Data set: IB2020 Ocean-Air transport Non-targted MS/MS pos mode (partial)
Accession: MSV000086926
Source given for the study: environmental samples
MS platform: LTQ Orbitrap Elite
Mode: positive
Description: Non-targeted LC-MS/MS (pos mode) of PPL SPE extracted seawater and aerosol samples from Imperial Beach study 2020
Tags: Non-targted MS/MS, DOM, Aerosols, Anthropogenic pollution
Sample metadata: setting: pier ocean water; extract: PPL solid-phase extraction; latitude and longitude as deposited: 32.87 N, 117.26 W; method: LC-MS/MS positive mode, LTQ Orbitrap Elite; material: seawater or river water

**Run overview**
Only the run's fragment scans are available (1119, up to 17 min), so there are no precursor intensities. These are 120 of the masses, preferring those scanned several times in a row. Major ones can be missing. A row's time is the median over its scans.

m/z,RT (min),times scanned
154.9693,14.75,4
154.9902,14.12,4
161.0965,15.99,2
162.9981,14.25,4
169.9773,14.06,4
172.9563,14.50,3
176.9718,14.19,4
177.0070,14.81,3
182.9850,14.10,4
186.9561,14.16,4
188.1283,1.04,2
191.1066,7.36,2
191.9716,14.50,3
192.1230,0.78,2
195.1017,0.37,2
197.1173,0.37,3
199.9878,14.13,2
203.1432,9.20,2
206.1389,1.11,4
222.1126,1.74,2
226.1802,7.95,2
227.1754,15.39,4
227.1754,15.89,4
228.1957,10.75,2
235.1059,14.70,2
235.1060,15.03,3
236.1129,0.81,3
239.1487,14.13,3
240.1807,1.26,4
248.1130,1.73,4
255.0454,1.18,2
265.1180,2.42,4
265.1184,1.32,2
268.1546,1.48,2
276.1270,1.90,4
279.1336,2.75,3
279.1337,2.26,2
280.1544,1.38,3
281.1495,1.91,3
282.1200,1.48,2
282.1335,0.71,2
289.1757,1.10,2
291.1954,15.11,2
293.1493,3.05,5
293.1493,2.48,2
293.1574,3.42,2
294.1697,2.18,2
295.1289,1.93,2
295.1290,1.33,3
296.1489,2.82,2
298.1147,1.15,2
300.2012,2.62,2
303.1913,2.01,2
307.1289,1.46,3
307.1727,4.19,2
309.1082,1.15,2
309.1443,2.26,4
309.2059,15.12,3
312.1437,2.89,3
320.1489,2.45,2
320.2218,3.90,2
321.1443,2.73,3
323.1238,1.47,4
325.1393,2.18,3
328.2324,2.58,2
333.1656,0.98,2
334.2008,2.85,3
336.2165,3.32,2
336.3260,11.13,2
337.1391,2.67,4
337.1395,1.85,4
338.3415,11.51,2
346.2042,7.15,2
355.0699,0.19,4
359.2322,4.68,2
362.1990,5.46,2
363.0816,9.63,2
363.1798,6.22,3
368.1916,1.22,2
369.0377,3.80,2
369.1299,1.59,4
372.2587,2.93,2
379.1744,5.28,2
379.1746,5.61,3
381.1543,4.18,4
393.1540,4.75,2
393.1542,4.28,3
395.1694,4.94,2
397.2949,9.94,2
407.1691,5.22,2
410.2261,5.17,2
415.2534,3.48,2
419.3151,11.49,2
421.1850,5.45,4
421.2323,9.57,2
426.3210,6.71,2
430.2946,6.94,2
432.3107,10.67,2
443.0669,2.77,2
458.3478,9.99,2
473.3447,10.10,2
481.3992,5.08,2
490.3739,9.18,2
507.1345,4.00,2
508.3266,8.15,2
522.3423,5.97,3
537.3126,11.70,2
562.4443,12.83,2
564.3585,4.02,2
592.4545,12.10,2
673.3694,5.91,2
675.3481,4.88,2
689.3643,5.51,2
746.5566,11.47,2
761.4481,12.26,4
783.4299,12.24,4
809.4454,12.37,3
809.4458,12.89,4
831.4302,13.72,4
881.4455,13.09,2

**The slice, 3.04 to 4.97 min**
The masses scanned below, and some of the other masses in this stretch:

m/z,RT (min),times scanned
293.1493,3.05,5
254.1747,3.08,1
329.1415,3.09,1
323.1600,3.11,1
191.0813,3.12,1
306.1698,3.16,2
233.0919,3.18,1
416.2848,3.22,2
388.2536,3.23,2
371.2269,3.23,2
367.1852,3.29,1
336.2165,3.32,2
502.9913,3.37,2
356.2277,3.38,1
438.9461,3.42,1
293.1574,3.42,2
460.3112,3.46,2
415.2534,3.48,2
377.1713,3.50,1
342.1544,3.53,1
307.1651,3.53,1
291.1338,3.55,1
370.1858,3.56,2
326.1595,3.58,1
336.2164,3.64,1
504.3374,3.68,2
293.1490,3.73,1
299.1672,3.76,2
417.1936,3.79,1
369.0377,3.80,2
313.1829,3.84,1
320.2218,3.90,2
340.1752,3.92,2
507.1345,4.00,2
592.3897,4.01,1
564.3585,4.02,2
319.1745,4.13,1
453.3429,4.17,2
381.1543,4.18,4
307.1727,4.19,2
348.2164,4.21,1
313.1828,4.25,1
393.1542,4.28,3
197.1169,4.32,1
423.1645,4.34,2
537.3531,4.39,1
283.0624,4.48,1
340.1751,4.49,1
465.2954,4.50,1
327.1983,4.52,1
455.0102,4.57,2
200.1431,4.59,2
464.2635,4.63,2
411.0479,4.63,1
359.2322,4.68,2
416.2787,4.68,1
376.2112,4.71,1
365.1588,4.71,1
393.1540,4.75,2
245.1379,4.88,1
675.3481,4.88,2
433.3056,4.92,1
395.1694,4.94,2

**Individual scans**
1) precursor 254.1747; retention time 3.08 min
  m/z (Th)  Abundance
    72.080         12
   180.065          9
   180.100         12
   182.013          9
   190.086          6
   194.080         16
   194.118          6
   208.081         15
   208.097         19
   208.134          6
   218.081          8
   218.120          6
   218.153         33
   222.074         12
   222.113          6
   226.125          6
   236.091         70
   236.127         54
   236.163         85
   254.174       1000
Tentative composition C14H24NO3+.

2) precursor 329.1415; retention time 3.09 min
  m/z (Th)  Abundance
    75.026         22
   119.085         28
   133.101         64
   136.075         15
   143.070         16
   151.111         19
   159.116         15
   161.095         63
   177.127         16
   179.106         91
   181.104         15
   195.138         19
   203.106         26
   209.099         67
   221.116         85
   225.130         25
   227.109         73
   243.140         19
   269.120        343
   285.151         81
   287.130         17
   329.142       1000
The ion is best explained as C16H25O5S+.
Annotated peaks:
  75.026 C3H7S+
  119.085 C9H11+
  133.101 C10H13+ (loss of C6H12O5S)
  143.070 C7H11O3+ (loss of C9H14O2S)
  151.111 C10H15O+ (loss of C6H10O4S)
  159.116 C12H15+ (loss of C4H10O5S)
  161.095 C11H13O+ (loss of C5H12O4S)
  177.127 C12H17O+ (loss of C4H8O4S)
  179.106 C11H15O2+ (loss of C5H10O3S)
  181.104 C11H17S+ (loss of C5H8O5)
  195.138 C12H19O2+ (loss of C4H6O3S)
  203.106 C13H15O2+
  209.099 C12H17OS+ (loss of C4H8O4)
  221.116 C13H17O3+ (loss of C3H8O2S)
  225.130 C13H21OS+ (loss of C3H4O4)
  227.109 C12H19O2S+ (loss of C4H6O3)
  243.140 C13H23O2S+ (loss of C3H2O3)
  269.120 C14H21O3S+ (loss of C2H4O2)
  285.151 C15H25O3S+ (loss of CO2)
  287.130 C14H23O4S+ (loss of C2H2O)
  329.142 precursor

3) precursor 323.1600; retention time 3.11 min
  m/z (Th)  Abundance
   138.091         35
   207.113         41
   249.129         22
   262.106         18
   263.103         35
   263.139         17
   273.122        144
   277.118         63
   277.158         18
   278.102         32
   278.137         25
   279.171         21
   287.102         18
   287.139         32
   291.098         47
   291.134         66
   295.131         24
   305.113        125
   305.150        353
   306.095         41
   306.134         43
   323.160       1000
Tentative composition C16H23N2O5+.

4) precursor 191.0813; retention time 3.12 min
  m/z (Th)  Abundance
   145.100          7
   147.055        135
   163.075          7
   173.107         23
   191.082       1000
The ion is C10H11N2O2+.
Chance of each structure for C10H10N2O2 [M+H]+:
  3-(2-Hydroxyethyl)quinazolin-4(3H)-one, O=c1c2ccccc2ncn1CCO 22%
  none of these 78%
Annotated peaks:
  147.055 C8H7N2O+ (loss of C2H4O)
  191.082 precursor

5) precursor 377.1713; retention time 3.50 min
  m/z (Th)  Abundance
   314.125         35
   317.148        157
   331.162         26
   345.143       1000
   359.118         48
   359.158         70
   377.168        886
Likely formula C19H24N2O6 ([M+H]+, ion C19H25N2O6+).
Annotated peaks:
  317.148 C17H21N2O4+ (loss of C2H4O2)
  345.143 C18H21N2O5+ (loss of CH4O)
  359.158 C19H23N2O5+ (loss of H2O)
  377.168 precursor

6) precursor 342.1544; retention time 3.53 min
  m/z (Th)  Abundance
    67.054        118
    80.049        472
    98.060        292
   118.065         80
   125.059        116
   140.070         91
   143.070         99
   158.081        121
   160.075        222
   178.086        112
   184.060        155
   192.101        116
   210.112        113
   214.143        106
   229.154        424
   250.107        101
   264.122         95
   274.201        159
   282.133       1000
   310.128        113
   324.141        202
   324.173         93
The ion is C16H24NO7+.
Annotated peaks:
  67.054 C5H7+
  80.049 C5H6N+
  98.060 C5H8NO+
  118.065 C8H8N+
  125.059 C7H9O2+
  140.070 C7H10NO2+
  143.070 C7H11O3+ (loss of C9H13NO4)
  158.081 C7H12NO3+ (loss of C9H12O4)
  160.075 C10H10NO+ (loss of C6H14O6)
  178.086 C10H12NO2+ (loss of C6H12O5)
  184.060 C8H10NO4+ (loss of C8H14O3)
  192.101 C11H14NO2+ (loss of C5H10O5)
  210.112 C11H16NO3+ (loss of C5H8O4)
  214.143 C11H20NO3+ (loss of C5H4O4)
  250.107 C13H16NO4+ (loss of C3H8O3)
  264.122 C14H18NO4+ (loss of C2H6O3)
  282.133 C14H20NO5+ (loss of C2H4O2)
  310.128 C15H20NO6+ (loss of CH4O)

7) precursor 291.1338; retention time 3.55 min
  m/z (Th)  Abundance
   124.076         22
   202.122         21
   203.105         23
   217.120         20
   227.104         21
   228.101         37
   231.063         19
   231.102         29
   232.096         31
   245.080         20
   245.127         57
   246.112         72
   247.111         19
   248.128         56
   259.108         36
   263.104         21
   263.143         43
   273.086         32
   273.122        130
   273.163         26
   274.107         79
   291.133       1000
The ion is C15H19N2O4+.
Annotated peaks:
  124.076 C7H10NO+ (loss of C8H9NO3)
  202.122 C13H16NO+ (loss of C2H3NO3)
  203.105 C13H15O2+ (loss of C2H4N2O2)
  228.101 C14H14NO2+ (loss of CH5NO2)
  232.096 C13H14NO3+ (loss of C2H5NO)
  245.080 C14H13O4+ (loss of CH6N2)
  245.127 C14H17N2O2+ (loss of CH2O2)
  246.112 C14H16NO3+ (loss of CH3NO)
  248.128 C14H18NO3+ (loss of HNCO)
  273.122 C15H17N2O3+ (loss of H2O)
  274.107 C15H16NO4+ (loss of NH3)
  291.133 precursor

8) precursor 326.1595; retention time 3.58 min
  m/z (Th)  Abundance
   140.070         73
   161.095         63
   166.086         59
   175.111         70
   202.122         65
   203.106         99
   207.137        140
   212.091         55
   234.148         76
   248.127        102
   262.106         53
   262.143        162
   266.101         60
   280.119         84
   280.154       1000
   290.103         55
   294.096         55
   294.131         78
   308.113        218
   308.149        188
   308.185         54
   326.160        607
Likely formula C16H23NO6 ([M+H]+, ion C16H24NO6+). Class: Carboxylic acids and derivatives.
Chance of each structure for C16H23NO6 [M+H]+:
  COC(=O)CC1C(C(C)=CC=CC(C)C(=O)O)CNC1C(=O)O (in silico) 9%
  CC(=CC=CC(C)(C)C(=O)O)C1CNC(C(=O)O)C1CC(=O)O 6%
  COC(=O)C(C)C=CC=C(C)C1CNC(C(=O)O)C1CC(=O)O (in silico) 3%
  none of these 82%
Annotated peaks:
  140.070 C7H10NO2+ (loss of C9H14O4)
  161.095 C11H13O+ (loss of C5H11NO5)
  166.086 C9H12NO2+ (loss of C7H12O4)
  175.111 C12H15O+ (loss of C4H9NO5)
  202.122 C13H16NO+ (loss of C3H8O5)
  203.106 C13H15O2+ (loss of C3H9NO4)
  207.137 C13H19O2+ (loss of C3H5NO4)
  212.091 C10H14NO4+ (loss of C6H10O2)
  234.148 C14H20NO2+ (loss of C2H4O4)
  248.127 C14H18NO3+ (loss of C2H6O3)
  262.106 C14H16NO4+
  262.143 C15H20NO3+ (loss of CH2O2 + H2O)
  266.101 C13H16NO5+ (loss of C3H8O)
  280.154 C15H22NO4+ (loss of CH2O2)
  326.160 precursor

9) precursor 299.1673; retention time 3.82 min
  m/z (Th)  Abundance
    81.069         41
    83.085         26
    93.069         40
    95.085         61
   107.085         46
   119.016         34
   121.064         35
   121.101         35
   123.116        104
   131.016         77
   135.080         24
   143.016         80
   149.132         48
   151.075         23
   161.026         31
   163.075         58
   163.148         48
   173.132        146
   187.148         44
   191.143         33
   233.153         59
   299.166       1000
Tentative composition C16H27O3S+.
Annotated peaks:
  81.069 C6H9+
  83.085 C6H11+
  93.069 C7H9+
  95.085 C7H11+
  107.085 C8H11+ (loss of C8H16O3S)
  119.016 C4H7O2S+ (loss of C12H20O)
  121.064 C8H9O+ (loss of C8H18O2S)
  121.101 C9H13+ (loss of C7H14O3S)
  123.116 C9H15+ (loss of C7H12O3S)
  131.016 C5H7O2S+ (loss of C11H20O)
  135.080 C9H11O+ (loss of C7H16O2S)
  143.016 C6H7O2S+ (loss of C10H20O)
  149.132 C11H17+ (loss of C5H10O3S)
  151.075 C9H11O2+ (loss of C7H16OS)
  161.026 C6H9O3S+ (loss of C10H18)
  163.075 C10H11O2+
  163.148 C12H19+ (loss of C4H8O3S)
  173.132 C13H17+
  187.148 C14H19+
  191.143 C13H19O+ (loss of C3H8O2S)
  233.153 C15H21O2+
  299.166 precursor

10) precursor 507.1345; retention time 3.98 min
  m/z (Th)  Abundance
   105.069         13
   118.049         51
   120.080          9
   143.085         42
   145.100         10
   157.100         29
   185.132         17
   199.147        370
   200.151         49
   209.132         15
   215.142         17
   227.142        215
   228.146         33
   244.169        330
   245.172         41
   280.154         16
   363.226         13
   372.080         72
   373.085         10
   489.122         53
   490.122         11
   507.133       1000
Precursor loses H2O to 489.122. Fragments with one fitting formula: 157.100 C12H13+, 143.085 C11H11+, 118.049 C4H8NO3+.

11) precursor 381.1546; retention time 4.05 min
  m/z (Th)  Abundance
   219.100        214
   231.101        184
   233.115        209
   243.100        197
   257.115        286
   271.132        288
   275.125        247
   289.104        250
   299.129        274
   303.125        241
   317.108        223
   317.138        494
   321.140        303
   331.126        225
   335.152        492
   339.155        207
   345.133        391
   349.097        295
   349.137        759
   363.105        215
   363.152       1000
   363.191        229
Precursor loses 2 H2O to 345.133, CH2O2 + H2O to 317.138, C6H10O5 to 219.100.

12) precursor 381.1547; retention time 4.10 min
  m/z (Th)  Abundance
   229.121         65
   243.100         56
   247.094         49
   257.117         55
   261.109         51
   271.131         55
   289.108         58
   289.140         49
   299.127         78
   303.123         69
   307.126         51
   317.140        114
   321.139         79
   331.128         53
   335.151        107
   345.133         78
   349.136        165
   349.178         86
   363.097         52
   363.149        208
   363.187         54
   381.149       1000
Precursor loses 2 H2O to 345.133.

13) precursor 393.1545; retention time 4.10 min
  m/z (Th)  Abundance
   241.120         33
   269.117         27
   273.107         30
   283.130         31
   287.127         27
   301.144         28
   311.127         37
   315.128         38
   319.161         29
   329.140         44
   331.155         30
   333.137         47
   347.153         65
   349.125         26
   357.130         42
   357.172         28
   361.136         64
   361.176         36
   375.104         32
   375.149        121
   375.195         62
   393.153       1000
Tentative composition C20H25O8+.

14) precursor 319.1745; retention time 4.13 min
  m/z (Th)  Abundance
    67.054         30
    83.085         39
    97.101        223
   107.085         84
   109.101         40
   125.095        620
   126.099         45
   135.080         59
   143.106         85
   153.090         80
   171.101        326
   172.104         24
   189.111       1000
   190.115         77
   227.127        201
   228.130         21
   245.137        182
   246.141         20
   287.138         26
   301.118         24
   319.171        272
Likely formula C15H26O7 ([M+H]+, ion C15H27O7+).
Annotated peaks:
  97.101 C7H13+
  107.085 C8H11+
  125.095 C8H13O+ (loss of C7H14O6)
  135.080 C9H11O+
  143.106 C8H15O2+ (loss of C7H12O5)
  153.090 C9H13O2+ (loss of C6H14O5)
  171.101 C9H15O3+ (loss of C6H12O4)
  189.111 C9H17O4+ (loss of C6H10O3)
  227.127 C12H19O4+ (loss of C3H8O3)
  245.137 C12H21O5+ (loss of C3H6O2)
  319.171 precursor

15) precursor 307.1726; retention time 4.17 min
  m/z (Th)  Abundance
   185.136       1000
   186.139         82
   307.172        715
Formula candidates: C18H27O2S+ 0.84. Top candidate: [M+H]+ of C18H26O2S.

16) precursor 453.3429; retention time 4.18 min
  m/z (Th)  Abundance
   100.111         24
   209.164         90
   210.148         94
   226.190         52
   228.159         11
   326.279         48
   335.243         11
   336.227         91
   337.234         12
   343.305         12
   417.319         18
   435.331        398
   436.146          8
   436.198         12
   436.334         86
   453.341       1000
[M+H]+ of C24H44N4O4; best candidate, uncertain: O=C1CCCCC(=O)NCCCCCCNC(=O)CCCCC(=O)NCCCCCCN1. Class: Lactams.
Chance of each structure for C24H44N4O4 [M+H]+:
  O=C1CCCCC(=O)NCCCCCCNC(=O)CCCCC(=O)NCCCCCCN1 65%
  O=C1CCCCCNC(=O)CCCCCNC(=O)CCCCCNC(=O)CCCCCN1 8%
  none of these 27%
Annotated peaks:
  100.111 C6H14N+
  209.164 C12H21N2O+
  210.148 C12H20NO2+
  226.190 C12H24N3O+
  326.279 C18H36N3O2+ (loss of C6H9NO2)
  336.227 C18H30N3O3+ (loss of C6H15NO)
  417.319 C24H41N4O2+ (loss of 2 H2O)
  435.331 C24H43N4O3+ (loss of H2O)
  453.341 precursor

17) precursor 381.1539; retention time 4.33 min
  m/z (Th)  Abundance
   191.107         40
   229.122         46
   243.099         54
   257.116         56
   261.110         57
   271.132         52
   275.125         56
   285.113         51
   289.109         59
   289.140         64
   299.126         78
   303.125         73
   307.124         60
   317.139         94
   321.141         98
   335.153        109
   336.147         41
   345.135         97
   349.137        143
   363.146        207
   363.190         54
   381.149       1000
Unknown.

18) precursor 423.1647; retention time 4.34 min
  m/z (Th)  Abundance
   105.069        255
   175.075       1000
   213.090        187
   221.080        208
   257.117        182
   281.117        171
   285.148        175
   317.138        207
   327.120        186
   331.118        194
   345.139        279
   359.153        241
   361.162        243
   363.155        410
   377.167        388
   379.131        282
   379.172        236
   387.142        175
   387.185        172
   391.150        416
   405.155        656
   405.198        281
Precursor loses 2 H2O to 387.142. Fragments with one fitting formula: 105.069 C8H9+.

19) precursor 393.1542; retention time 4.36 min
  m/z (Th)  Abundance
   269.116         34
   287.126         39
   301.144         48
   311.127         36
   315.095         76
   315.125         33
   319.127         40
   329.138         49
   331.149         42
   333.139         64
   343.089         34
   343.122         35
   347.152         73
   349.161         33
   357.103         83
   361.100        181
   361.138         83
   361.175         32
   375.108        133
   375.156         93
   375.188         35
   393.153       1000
The ion is C20H25O8+. A better scan would help confirm this.

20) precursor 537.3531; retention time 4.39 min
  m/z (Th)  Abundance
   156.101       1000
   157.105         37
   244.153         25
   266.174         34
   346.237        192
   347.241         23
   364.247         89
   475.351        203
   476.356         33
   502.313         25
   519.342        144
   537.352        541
Tentative composition C29H49N2O7+.
Annotated peaks:
  156.101 C8H14NO2+
  346.237 C21H32NO3+ (loss of C8H17NO4)
  364.247 C21H34NO4+ (loss of C8H15NO3)
  475.351 C28H47N2O4+ (loss of CH2O3)
  519.342 C29H47N2O6+ (loss of H2O)
  537.352 precursor

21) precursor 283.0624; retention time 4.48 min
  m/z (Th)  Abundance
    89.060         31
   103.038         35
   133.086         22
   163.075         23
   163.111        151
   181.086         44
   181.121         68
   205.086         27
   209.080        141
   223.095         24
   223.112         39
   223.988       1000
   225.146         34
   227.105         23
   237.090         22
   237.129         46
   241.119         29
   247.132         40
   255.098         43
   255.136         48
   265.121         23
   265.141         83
Precursor loses C3H9N to 223.988. Fragments with one fitting formula: 163.111 C11H15O+.

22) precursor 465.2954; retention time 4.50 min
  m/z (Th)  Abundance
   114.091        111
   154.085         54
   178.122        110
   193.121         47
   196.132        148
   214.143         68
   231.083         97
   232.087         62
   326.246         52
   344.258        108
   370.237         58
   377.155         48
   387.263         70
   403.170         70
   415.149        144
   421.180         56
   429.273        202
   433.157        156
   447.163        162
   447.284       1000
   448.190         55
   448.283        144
Precursor loses H2O to 447.284, 2 H2O to 429.273. Formula candidates: C25H41N2O6+ 0.84. If C25H41N2O6+: peaks explained: 447.284 C25H39N2O5+, 429.273 C25H37N2O4+, 387.263 C23H35N2O3+, 370.237 C23H32NO3+, 344.258 C22H34NO2+, 326.246 C22H32NO+, 214.143 C11H20NO3+, 196.132 C11H18NO2+, 193.121 C12H17O2+, 178.122 C11H16NO+, 154.085 C8H12NO2+, 114.091 C6H12NO+.

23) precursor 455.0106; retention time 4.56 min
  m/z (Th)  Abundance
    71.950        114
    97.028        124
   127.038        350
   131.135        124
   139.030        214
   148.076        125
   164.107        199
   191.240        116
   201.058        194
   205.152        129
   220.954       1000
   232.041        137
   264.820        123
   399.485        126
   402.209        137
Fragments with one fitting formula: 164.107 C10H14NO+, 127.038 C6H7O3+, 97.028 C5H5O2+.

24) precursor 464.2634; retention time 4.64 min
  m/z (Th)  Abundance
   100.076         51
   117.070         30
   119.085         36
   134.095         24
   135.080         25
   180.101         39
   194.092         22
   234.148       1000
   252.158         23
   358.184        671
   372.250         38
Formula candidates: C25H38NO7+ 0.60. If C25H38NO7+: fragment formulas: 358.184 C17H28NO7+, 234.148 C14H20NO2+.

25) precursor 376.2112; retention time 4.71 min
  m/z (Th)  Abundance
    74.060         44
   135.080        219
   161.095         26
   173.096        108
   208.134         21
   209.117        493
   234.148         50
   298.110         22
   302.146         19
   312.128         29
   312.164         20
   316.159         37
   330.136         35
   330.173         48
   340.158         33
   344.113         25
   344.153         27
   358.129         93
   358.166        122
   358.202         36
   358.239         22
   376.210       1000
Likely formula C21H29NO5 ([M+H]+, ion C21H30NO5+). Class: Benzene and substituted derivatives.
Chance of each structure for C21H29NO5 [M+H]+:
  CC(C)(c1ccc(OCC(O)CN)cc1)c1ccc(OCC(O)CO)cc1 34%
  none of these 66%
Annotated peaks:
  74.060 C3H8NO+
  135.080 C9H11O+
  161.095 C11H13O+
  173.096 C12H13O+
  209.117 C12H17O3+ (loss of C9H13NO2)
  234.148 C14H20NO2+ (loss of C7H10O3)
  376.210 precursor

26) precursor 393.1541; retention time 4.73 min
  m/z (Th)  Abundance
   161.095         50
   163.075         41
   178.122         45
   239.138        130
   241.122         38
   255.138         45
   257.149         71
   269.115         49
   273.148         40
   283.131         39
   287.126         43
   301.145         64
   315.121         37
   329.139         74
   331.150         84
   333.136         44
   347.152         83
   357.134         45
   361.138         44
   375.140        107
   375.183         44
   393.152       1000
The ion is C20H25O8+. A better scan would help confirm this.

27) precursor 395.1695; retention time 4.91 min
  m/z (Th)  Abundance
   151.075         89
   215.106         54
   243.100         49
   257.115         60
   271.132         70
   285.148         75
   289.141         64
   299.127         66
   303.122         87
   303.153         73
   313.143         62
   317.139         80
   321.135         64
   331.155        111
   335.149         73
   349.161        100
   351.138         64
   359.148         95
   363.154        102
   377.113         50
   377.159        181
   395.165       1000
Precursor loses 2 H2O to 359.148, C6H12O6 to 215.106.

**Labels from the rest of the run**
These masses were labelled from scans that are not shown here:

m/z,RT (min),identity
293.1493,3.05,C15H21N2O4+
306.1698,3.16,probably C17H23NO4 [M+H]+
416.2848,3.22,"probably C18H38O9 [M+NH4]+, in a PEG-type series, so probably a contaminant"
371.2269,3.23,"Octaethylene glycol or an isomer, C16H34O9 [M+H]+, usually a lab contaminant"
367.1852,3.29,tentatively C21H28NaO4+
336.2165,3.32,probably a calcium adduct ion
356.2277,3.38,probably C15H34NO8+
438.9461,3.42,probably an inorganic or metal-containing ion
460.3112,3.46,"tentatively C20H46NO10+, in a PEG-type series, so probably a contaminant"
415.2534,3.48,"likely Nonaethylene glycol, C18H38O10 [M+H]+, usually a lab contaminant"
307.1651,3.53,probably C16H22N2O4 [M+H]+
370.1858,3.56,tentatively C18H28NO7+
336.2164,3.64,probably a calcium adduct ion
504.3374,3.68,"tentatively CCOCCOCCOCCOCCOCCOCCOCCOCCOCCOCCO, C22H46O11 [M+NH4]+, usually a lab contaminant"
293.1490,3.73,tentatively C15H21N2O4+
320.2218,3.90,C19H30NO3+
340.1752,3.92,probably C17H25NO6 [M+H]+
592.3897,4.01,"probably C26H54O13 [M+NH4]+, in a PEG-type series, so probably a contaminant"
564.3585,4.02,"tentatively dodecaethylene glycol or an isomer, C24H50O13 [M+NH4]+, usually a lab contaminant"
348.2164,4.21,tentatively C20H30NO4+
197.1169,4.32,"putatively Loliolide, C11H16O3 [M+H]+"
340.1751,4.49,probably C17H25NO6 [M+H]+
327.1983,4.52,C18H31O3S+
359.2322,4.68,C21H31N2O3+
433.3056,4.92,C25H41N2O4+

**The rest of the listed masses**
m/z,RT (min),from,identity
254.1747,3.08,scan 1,tentatively C14H24NO3+
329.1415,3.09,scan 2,C16H25O5S+
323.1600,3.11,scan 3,tentatively C16H23N2O5+
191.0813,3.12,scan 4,C10H11N2O2+
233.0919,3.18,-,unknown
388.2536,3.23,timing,"probably [M+NH4]+ of the molecule that gives 371.2269 (Octaethylene glycol or an isomer), usually a lab contaminant"
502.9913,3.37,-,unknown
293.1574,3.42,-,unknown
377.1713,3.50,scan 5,probably C19H24N2O6 [M+H]+
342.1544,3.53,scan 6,C16H24NO7+
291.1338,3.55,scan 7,C15H19N2O4+
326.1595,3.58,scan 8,probably C16H23NO6 [M+H]+
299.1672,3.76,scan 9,tentatively C16H27O3S+
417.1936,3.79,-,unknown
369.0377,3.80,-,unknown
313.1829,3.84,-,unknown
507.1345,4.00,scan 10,unknown
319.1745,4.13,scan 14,probably C15H26O7 [M+H]+
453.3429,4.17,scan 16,"tentatively O=C1CCCCC(=O)NCCCCCCNC(=O)CCCCC(=O)NCCCCCCN1, C24H44N4O4 [M+H]+, usually a lab contaminant"
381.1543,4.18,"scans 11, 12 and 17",unknown
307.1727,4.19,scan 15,unknown
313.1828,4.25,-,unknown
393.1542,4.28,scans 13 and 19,tentatively C20H25O8+
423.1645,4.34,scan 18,unknown
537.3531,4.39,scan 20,tentatively C29H49N2O7+
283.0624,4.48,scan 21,unknown
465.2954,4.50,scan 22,unknown
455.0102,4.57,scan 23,unknown
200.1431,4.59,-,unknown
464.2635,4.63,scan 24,unknown
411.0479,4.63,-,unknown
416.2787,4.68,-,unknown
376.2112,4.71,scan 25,probably C21H29NO5 [M+H]+
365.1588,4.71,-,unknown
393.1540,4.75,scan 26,probably C20H25O8+
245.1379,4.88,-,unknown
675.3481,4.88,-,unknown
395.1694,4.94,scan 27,unknown

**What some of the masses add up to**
- At 3.23 min, 2 masses probably come from one molecule, Octaethylene glycol or an isomer (C16H34O9), usually a lab contaminant: 371.2269 [M+H]+ and 388.2536 [M+NH4]+.